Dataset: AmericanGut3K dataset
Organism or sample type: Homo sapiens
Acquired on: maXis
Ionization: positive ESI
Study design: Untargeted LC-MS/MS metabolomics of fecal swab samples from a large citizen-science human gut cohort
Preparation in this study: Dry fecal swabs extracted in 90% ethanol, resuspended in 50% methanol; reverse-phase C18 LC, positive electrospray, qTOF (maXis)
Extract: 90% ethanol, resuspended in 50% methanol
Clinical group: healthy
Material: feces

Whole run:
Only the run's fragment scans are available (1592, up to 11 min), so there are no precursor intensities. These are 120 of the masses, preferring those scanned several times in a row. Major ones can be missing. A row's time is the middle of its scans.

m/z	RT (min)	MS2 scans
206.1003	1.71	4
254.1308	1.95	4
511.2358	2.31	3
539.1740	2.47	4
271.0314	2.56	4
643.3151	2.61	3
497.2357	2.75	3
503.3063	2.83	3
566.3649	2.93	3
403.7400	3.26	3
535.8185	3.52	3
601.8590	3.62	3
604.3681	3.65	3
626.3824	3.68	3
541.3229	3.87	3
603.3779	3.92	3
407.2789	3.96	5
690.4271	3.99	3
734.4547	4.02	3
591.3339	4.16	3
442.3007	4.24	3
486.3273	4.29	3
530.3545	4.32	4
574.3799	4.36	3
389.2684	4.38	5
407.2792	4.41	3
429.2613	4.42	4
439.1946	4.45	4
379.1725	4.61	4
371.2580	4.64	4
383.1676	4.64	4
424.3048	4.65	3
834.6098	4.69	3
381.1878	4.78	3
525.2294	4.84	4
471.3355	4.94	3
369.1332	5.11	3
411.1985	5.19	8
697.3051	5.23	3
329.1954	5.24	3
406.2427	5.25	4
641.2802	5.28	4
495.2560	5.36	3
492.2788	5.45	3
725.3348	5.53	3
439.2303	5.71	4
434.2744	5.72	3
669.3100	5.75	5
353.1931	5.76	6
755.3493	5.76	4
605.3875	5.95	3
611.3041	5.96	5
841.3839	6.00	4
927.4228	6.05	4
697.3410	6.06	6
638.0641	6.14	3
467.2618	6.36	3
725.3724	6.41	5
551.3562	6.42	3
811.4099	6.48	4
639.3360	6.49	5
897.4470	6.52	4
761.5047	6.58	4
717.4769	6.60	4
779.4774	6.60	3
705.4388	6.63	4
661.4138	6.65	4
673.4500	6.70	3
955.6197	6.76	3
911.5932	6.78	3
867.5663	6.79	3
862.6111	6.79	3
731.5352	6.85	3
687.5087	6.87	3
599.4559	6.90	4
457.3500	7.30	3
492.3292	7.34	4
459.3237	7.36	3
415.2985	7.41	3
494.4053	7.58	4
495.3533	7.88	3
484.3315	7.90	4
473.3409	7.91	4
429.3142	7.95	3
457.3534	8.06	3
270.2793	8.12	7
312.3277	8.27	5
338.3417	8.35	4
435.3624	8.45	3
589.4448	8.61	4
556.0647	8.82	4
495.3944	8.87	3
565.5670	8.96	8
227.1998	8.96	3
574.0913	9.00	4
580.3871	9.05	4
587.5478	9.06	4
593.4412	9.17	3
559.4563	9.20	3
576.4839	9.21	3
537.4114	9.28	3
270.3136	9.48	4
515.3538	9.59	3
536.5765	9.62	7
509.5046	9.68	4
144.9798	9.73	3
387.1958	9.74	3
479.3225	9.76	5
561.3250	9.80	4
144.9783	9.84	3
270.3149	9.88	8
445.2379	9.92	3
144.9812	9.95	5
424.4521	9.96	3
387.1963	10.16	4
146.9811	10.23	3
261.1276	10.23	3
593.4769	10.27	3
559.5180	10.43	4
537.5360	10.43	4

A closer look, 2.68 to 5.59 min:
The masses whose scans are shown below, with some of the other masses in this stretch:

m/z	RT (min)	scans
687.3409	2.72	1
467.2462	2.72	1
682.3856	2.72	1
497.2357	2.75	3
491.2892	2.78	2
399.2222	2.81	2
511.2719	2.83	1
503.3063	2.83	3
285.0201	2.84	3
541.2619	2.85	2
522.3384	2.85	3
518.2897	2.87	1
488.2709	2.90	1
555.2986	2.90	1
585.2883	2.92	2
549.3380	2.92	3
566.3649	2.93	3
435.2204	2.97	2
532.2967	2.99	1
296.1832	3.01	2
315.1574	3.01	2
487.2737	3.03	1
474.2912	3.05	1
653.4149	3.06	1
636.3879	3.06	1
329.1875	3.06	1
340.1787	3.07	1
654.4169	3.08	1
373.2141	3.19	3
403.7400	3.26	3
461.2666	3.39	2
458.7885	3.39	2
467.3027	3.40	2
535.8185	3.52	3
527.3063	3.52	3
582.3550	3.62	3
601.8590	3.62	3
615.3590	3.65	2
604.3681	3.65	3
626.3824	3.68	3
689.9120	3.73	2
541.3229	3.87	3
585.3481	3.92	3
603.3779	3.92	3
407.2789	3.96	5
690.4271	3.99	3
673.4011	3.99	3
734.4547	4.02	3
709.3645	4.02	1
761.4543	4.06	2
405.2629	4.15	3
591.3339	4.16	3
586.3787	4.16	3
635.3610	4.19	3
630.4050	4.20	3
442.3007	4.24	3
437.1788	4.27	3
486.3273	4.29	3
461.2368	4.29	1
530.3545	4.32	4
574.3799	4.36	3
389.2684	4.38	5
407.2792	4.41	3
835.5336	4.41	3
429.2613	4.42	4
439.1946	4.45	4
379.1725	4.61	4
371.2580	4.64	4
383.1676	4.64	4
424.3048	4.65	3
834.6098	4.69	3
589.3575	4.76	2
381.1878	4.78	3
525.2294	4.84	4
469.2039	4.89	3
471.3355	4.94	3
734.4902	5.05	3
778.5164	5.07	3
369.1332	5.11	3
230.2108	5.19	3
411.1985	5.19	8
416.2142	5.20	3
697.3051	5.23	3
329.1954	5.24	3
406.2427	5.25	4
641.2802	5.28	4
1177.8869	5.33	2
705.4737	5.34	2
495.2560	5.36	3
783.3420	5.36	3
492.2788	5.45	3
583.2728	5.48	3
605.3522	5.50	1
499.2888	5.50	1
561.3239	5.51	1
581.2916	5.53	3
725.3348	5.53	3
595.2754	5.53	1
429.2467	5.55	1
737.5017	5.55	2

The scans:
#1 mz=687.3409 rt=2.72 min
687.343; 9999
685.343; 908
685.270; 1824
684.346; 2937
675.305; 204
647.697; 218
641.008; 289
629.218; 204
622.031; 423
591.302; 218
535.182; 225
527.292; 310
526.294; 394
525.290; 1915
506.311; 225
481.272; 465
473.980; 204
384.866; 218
Best ion formula, uncertain: C28H56NaO17+. A better scan would help confirm this.

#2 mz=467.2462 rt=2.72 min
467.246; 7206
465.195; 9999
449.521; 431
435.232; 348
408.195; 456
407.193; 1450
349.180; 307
Best ion formula, uncertain: C19H40NaO11+. Another ion of the same compound would help confirm this.

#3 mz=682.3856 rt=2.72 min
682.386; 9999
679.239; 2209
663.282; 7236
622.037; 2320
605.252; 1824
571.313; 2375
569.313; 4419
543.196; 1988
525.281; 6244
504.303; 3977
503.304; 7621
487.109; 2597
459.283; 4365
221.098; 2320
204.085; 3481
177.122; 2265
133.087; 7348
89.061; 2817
The ion is C28H60NO17+. A better scan would help confirm this.

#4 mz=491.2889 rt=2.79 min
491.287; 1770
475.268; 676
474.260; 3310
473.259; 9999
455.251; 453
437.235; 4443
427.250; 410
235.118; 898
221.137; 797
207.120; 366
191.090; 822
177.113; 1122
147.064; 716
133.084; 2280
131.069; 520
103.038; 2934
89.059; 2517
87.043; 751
Best ion formula, uncertain: C28H44O5P+. This spectrum alone may not be enough to confirm it.

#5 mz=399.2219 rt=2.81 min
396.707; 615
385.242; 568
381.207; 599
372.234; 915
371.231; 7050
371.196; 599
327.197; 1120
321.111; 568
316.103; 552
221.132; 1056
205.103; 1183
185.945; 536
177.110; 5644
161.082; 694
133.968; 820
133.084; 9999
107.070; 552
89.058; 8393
The ion is C17H35O10+. A better scan would help confirm this.

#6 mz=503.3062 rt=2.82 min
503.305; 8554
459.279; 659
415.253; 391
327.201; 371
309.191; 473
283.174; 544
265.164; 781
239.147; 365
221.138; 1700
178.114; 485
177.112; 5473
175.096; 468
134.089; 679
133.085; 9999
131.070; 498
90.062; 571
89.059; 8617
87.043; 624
undecaethylene glycol, C22H46O12, [M+H]+, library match (level 2). SMILES OCCOCCOCCOCCOCCOCCOCCOCCOCCOCCOCCO.
Peak formulas, by exact mass: 87.043 C4H7O2+ | 89.059 C4H9O2+ (*CCOCCO) | 131.070 C6H11O3+ | 133.085 C6H13O3+ (*CCOCCOCCO) | 175.096 C8H15O4+ | 177.112 C8H17O4+ (*CCOCCOCCOCCO) | 221.138 C10H21O5+ (*CCOCCOCCOCCOCCO) | 239.147 C10H23O6+ (*OCCOCCOCCOCCOCCO) | 265.164 C12H25O6+ (*CCOCCOCCOCCOCCOCCO) | 283.174 C12H27O7+ (*OCCOCCOCCOCCOCCOCCO) | 327.201 C14H31O8+ (*OCCOCCOCCOCCOCCOCCOCCO) | 503.305 precursor

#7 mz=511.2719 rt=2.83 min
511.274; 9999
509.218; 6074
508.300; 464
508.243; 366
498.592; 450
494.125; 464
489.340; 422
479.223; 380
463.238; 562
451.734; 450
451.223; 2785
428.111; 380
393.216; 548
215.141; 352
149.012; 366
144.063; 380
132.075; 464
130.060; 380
Best ion formula, uncertain: C21H44NaO12+. Another ion of the same compound would help confirm this.

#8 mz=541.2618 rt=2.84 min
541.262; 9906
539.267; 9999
Elutes with scan 6, and together they fit one molecule, C22H46O12, as [M+H]+ there and [M+K]+ here. The ion is then C22H46KO12+.

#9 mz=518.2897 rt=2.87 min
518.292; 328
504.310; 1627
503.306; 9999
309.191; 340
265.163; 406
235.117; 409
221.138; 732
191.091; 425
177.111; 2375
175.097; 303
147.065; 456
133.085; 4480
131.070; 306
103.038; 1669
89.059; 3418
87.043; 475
Small ions: 103.038 C4H7O3+, 89.059 C4H9O2+. Possible markers: 89.059 (polyethylene glycol unit).

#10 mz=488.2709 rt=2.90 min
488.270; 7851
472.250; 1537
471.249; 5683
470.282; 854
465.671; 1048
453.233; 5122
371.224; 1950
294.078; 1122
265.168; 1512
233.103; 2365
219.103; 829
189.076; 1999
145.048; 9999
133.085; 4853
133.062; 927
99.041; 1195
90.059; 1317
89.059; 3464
Precursor loses H2O + NH3 to 453.233. Small ions: 89.059 C4H9O2+. Possible markers: 89.059 (polyethylene glycol unit).

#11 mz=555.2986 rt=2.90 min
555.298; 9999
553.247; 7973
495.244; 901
Best ion formula, uncertain: C23H48NaO13+. Another ion of the same compound would help confirm this.

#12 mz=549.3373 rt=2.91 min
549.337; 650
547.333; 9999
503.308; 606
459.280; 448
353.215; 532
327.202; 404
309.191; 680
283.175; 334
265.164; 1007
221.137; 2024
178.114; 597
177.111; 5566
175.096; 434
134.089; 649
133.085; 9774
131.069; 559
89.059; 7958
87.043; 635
Small ions: 89.059 C4H9O2+, 87.043 C4H7O2+. Possible markers: 89.059 (polyethylene glycol unit).

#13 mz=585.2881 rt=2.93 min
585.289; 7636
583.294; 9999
Best ion formula, uncertain: C24H50KO13+. A better scan would help confirm this.

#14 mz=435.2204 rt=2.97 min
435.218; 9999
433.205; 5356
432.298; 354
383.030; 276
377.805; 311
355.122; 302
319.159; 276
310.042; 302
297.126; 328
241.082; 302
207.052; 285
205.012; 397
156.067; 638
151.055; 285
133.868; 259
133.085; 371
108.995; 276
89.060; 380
Best ion formula, uncertain: C18H36NaO10+. Another ion of the same compound would help confirm this.

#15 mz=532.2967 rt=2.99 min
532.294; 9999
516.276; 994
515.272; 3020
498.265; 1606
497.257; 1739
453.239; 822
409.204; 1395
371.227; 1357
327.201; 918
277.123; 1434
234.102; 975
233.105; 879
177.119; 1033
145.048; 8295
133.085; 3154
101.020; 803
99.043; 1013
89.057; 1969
Precursor loses H2O + NH3 to 497.257.

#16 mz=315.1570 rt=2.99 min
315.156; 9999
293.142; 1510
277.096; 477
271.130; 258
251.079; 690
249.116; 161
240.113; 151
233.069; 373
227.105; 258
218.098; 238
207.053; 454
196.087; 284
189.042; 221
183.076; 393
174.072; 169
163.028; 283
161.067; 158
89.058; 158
Best ion formula, uncertain: C19H23O4+. A better scan would help confirm this.

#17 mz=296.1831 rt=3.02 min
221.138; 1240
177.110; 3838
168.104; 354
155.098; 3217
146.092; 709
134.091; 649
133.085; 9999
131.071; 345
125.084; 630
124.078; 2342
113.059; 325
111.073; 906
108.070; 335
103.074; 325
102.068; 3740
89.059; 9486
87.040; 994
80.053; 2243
Small ions: 146.092 C5H12N3O2+, 89.059 C4H9O2+. Possible markers: 89.059 (polyethylene glycol unit).

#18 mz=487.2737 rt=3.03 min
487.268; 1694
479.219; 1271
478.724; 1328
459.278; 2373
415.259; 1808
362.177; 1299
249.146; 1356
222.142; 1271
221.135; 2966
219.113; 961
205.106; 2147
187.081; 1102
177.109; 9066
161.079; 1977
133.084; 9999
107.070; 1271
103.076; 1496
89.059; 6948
Best ion formula, uncertain: C21H43O12+. A better scan would help confirm this. Some main peaks are unassigned, so the spectrum may be mixed.

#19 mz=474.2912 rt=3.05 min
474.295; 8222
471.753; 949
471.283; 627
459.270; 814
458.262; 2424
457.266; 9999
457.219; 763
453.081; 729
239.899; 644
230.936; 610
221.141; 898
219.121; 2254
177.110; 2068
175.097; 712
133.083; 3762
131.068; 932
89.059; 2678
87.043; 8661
Precursor loses NH3 to 457.266. Small ions: 89.059 C4H9O2+, 87.043 C4H7O2+. Possible markers: 89.059 (polyethylene glycol unit).

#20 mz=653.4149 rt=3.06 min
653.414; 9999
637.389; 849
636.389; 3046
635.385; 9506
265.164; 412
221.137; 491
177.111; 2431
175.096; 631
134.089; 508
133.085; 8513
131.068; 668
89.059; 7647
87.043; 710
Small ions: 89.059 C4H9O2+, 87.043 C4H7O2+. Possible markers: 89.059 (polyethylene glycol unit).

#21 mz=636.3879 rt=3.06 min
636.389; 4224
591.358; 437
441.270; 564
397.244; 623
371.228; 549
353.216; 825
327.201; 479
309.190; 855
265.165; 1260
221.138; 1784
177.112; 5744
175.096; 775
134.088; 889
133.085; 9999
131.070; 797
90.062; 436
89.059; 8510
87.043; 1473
Small ions: 89.059 C4H9O2+, 87.043 C4H7O2+. Possible markers: 89.059 (polyethylene glycol unit).

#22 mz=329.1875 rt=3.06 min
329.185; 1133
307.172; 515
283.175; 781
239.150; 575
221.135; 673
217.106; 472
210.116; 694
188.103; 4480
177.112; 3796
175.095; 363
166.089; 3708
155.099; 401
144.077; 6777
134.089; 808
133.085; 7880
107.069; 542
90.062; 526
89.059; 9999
Best ion formula, uncertain: C19H25N2O3+. A better scan would help confirm this.

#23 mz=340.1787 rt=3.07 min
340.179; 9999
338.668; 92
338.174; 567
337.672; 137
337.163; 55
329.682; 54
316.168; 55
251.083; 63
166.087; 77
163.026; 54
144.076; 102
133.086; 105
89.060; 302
Small ions: 144.076 C5H10N3O2+, 133.086 C6H13O3+, 89.060 C4H9O2+. Possible markers: 133.086 (polyethylene glycol unit), 89.060 (polyethylene glycol unit).

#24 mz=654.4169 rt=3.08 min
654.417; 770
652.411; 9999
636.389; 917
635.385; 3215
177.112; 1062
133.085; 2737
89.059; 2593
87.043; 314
[M+NH4]+ of C28H58O15; best candidate, uncertain: HO-PEG14-OH, OCCOCCOCCOCCOCCOCCOCCOCCOCCOCCOCCOCCOCCOCCO. The selected precursor is its M+2 isotope peak.

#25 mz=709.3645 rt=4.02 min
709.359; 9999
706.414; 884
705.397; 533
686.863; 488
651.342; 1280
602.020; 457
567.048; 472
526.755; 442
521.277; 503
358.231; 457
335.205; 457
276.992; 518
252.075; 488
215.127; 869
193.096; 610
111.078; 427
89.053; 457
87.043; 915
Unassigned.

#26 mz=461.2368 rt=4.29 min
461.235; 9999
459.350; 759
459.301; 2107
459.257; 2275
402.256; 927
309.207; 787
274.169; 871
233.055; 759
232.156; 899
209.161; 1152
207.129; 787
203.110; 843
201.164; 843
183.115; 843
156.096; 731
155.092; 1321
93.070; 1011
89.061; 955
Small ions: 155.092 C6H11N4O+, 93.070 C7H9+.

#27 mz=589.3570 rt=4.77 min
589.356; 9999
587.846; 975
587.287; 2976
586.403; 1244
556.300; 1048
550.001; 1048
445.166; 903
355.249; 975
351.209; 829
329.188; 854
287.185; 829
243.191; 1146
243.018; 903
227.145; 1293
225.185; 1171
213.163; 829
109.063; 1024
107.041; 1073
Not annotated.

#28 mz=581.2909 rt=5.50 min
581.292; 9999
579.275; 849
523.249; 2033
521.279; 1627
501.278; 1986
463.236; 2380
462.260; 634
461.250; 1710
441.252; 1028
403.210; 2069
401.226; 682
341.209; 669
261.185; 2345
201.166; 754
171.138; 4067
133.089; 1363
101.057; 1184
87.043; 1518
Best ion formula, uncertain: C28H46NaO11+. A better scan would help confirm this.

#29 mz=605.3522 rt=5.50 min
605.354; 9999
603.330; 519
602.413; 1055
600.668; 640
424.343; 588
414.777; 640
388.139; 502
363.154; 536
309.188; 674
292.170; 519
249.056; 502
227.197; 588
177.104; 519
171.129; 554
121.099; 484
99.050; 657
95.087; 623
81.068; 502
Best ion formula, uncertain: C28H54NaO12+. A better scan would help confirm this.

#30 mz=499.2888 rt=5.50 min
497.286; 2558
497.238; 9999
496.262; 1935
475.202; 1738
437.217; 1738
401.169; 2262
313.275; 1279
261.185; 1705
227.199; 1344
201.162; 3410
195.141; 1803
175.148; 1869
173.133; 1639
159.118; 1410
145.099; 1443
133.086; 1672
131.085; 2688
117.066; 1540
Small ions: 173.133 C13H17+, 159.118 C12H15+, 131.085 C10H11+, 117.066 C4H9N2O2+.

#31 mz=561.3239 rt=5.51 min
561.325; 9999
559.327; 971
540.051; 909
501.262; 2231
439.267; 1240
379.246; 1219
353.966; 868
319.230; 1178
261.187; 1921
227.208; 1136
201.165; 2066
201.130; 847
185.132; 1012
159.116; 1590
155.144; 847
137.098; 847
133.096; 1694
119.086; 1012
Best ion formula, uncertain: C26H50NaO11+. A better scan would help confirm this.

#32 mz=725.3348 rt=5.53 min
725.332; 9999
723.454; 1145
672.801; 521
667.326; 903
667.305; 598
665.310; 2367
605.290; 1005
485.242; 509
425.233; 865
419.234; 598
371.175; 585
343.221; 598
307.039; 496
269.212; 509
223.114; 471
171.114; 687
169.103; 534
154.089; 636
Best ion formula, uncertain: C34H54NaO15+.

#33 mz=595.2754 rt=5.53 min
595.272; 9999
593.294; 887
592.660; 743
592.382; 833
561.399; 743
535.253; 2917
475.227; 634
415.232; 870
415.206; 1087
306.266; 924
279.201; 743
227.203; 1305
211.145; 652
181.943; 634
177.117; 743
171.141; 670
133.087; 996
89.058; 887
Best ion formula, uncertain: C28H44NaO12+. A better scan would help confirm this.

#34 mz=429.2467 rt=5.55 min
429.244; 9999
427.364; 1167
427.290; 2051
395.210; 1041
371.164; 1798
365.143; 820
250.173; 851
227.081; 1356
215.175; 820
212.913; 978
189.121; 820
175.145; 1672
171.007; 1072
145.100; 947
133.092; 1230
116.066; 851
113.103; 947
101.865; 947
Small ions: 145.100 C11H13+.

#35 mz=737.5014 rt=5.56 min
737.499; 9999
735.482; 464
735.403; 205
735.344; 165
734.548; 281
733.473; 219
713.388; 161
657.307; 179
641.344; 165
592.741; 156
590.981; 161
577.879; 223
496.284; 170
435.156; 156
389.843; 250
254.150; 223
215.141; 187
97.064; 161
The ion is C36H74NaO13+. Another ion of the same compound would help confirm this.

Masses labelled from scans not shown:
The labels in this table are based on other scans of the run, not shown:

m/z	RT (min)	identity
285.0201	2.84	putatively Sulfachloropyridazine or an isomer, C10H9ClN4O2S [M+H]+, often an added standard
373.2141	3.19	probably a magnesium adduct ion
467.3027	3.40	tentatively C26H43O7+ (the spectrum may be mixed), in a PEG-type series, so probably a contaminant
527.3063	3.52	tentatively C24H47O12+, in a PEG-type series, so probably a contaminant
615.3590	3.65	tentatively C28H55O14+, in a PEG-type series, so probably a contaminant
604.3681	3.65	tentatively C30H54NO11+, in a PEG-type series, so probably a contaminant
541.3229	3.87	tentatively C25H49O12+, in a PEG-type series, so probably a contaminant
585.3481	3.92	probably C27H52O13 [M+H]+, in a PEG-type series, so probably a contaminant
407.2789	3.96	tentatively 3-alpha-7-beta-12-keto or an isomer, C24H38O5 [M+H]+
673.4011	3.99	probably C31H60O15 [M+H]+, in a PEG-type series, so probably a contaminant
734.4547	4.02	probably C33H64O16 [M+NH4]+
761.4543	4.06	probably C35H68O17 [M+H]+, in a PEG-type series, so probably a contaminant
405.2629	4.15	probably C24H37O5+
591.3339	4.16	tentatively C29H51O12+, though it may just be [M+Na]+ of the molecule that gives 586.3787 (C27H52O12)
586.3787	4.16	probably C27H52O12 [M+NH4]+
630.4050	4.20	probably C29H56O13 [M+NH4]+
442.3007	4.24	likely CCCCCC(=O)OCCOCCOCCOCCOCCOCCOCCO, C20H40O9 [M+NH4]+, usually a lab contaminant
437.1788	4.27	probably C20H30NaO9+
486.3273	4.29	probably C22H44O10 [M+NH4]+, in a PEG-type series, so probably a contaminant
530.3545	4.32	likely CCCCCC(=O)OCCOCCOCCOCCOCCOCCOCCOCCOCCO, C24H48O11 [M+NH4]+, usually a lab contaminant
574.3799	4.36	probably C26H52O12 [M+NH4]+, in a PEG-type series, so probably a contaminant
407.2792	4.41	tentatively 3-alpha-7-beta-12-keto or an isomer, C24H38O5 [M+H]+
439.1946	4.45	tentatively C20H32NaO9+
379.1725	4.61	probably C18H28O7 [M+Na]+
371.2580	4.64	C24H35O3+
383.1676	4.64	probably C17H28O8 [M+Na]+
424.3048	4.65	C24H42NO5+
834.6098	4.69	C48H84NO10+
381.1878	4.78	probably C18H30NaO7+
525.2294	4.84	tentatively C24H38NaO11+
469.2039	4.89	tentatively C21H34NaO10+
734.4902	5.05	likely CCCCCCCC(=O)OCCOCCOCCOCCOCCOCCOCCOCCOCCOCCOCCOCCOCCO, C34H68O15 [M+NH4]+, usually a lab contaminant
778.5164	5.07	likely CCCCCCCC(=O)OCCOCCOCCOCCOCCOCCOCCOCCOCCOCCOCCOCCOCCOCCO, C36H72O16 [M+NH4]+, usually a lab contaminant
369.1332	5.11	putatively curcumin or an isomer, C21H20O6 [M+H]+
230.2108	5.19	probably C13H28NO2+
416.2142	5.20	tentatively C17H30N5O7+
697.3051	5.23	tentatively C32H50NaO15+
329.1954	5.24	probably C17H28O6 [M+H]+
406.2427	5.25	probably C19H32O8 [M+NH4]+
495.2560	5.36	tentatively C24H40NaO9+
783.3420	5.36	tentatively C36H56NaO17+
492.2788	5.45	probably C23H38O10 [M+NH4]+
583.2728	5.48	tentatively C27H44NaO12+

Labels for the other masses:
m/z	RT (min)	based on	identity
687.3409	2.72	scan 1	tentatively C28H56NaO17+
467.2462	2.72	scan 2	tentatively C19H40NaO11+
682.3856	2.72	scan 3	probably C28H60NO17+
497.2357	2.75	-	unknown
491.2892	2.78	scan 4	tentatively C28H44O5P+, in a PEG-type series, so probably a contaminant
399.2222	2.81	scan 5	probably C17H35O10+
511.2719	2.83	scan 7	tentatively C21H44NaO12+
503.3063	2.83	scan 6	putatively undecaethylene glycol, C22H46O12 [M+H]+, usually a lab contaminant
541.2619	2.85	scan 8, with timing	probably [M+K]+ of the molecule that gives 503.3063 (putatively undecaethylene glycol), usually a lab contaminant
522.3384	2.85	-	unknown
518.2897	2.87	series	likely an ethoxylated polymer, one of a series with steps of C2H4O
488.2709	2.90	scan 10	unknown
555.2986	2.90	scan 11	tentatively C23H48NaO13+
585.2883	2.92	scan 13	tentatively C24H50KO13+
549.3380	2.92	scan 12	unknown
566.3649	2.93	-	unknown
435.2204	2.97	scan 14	tentatively C18H36NaO10+
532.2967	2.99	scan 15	unknown
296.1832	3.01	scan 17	unknown
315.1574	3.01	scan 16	tentatively C19H23O4+
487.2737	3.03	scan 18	tentatively C21H43O12+ (the spectrum may be mixed)
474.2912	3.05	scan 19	unknown
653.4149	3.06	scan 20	unknown
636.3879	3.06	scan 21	unknown
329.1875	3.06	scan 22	tentatively C19H25N2O3+
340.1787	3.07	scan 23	unknown
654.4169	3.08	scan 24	perhaps an isotope peak of C28H62NO15+
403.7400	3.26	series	likely an ethoxylated polymer, one of a series with steps of C2H4O
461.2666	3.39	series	likely an ethoxylated polymer, one of a series with steps of C2H4O
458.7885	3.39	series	likely an ethoxylated polymer, one of a series with steps of C2H4O
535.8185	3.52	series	likely an ethoxylated polymer, one of a series with steps of C2H4O
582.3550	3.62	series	likely an ethoxylated polymer, one of a series with steps of C2H4O
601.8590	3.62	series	likely an ethoxylated polymer, one of a series with steps of C2H4O
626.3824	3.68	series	likely an ethoxylated polymer, one of a series with steps of C2H4O
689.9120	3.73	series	likely an ethoxylated polymer, one of a series with steps of C2H4O
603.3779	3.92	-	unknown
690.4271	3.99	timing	probably [M+NH4]+ of the molecule that gives 673.4011 (C31H60O15), in a PEG-type series, so probably a contaminant
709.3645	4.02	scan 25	unknown
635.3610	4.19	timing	probably [M+Na]+ of the molecule that gives 630.4050 (C29H56O13)
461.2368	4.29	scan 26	unknown
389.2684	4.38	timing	probably [M+H-H2O]+ of the molecule that gives 407.2792 (tentatively 3-alpha-7-beta-12-keto or an isomer)
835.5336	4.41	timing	probably [2M+Na]+ of the molecule that gives 407.2792 (tentatively 3-alpha-7-beta-12-keto or an isomer)
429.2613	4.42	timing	probably [M+Na]+ of the molecule that gives 407.2792 (tentatively 3-alpha-7-beta-12-keto or an isomer)
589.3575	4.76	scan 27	unknown
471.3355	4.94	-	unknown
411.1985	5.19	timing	probably [M+Na]+ of the molecule that gives 406.2427 (C19H32O8)
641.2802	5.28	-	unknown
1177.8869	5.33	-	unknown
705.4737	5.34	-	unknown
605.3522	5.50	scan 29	tentatively C28H54NaO12+, in a PEG-type series, so probably a contaminant
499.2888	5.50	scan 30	unknown
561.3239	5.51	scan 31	tentatively C26H50NaO11+, in a PEG-type series, so probably a contaminant
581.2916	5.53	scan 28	tentatively C28H46NaO11+
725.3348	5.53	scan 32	tentatively C34H54NaO15+
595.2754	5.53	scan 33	tentatively C28H44NaO12+
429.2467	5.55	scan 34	unknown
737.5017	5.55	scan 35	probably C36H74NaO13+

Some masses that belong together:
- At 2.83 min, 2 masses probably come from one molecule, putatively undecaethylene glycol (C22H46O12), usually a lab contaminant: 503.3063 [M+H]+ and 541.2619 [M+K]+.
- At 3.99 min, 2 masses probably come from one molecule, C31H60O15, in a PEG-type series, so probably a contaminant: 673.4011 [M+H]+ and 690.4271 [M+NH4]+.
- At 4.20 min, 2 masses probably come from one molecule, C29H56O13: 630.4050 [M+NH4]+ and 635.3610 [M+Na]+.
- At 4.41 min, 4 masses probably come from one molecule, tentatively 3-alpha-7-beta-12-keto or an isomer (C24H38O5): 407.2792 [M+H]+, 429.2613 [M+Na]+, 389.2684 [M+H-H2O]+ and 835.5336 [2M+Na]+.
- At 5.25 min, 2 masses probably come from one molecule, C19H32O8: 406.2427 [M+NH4]+ and 411.1985 [M+Na]+.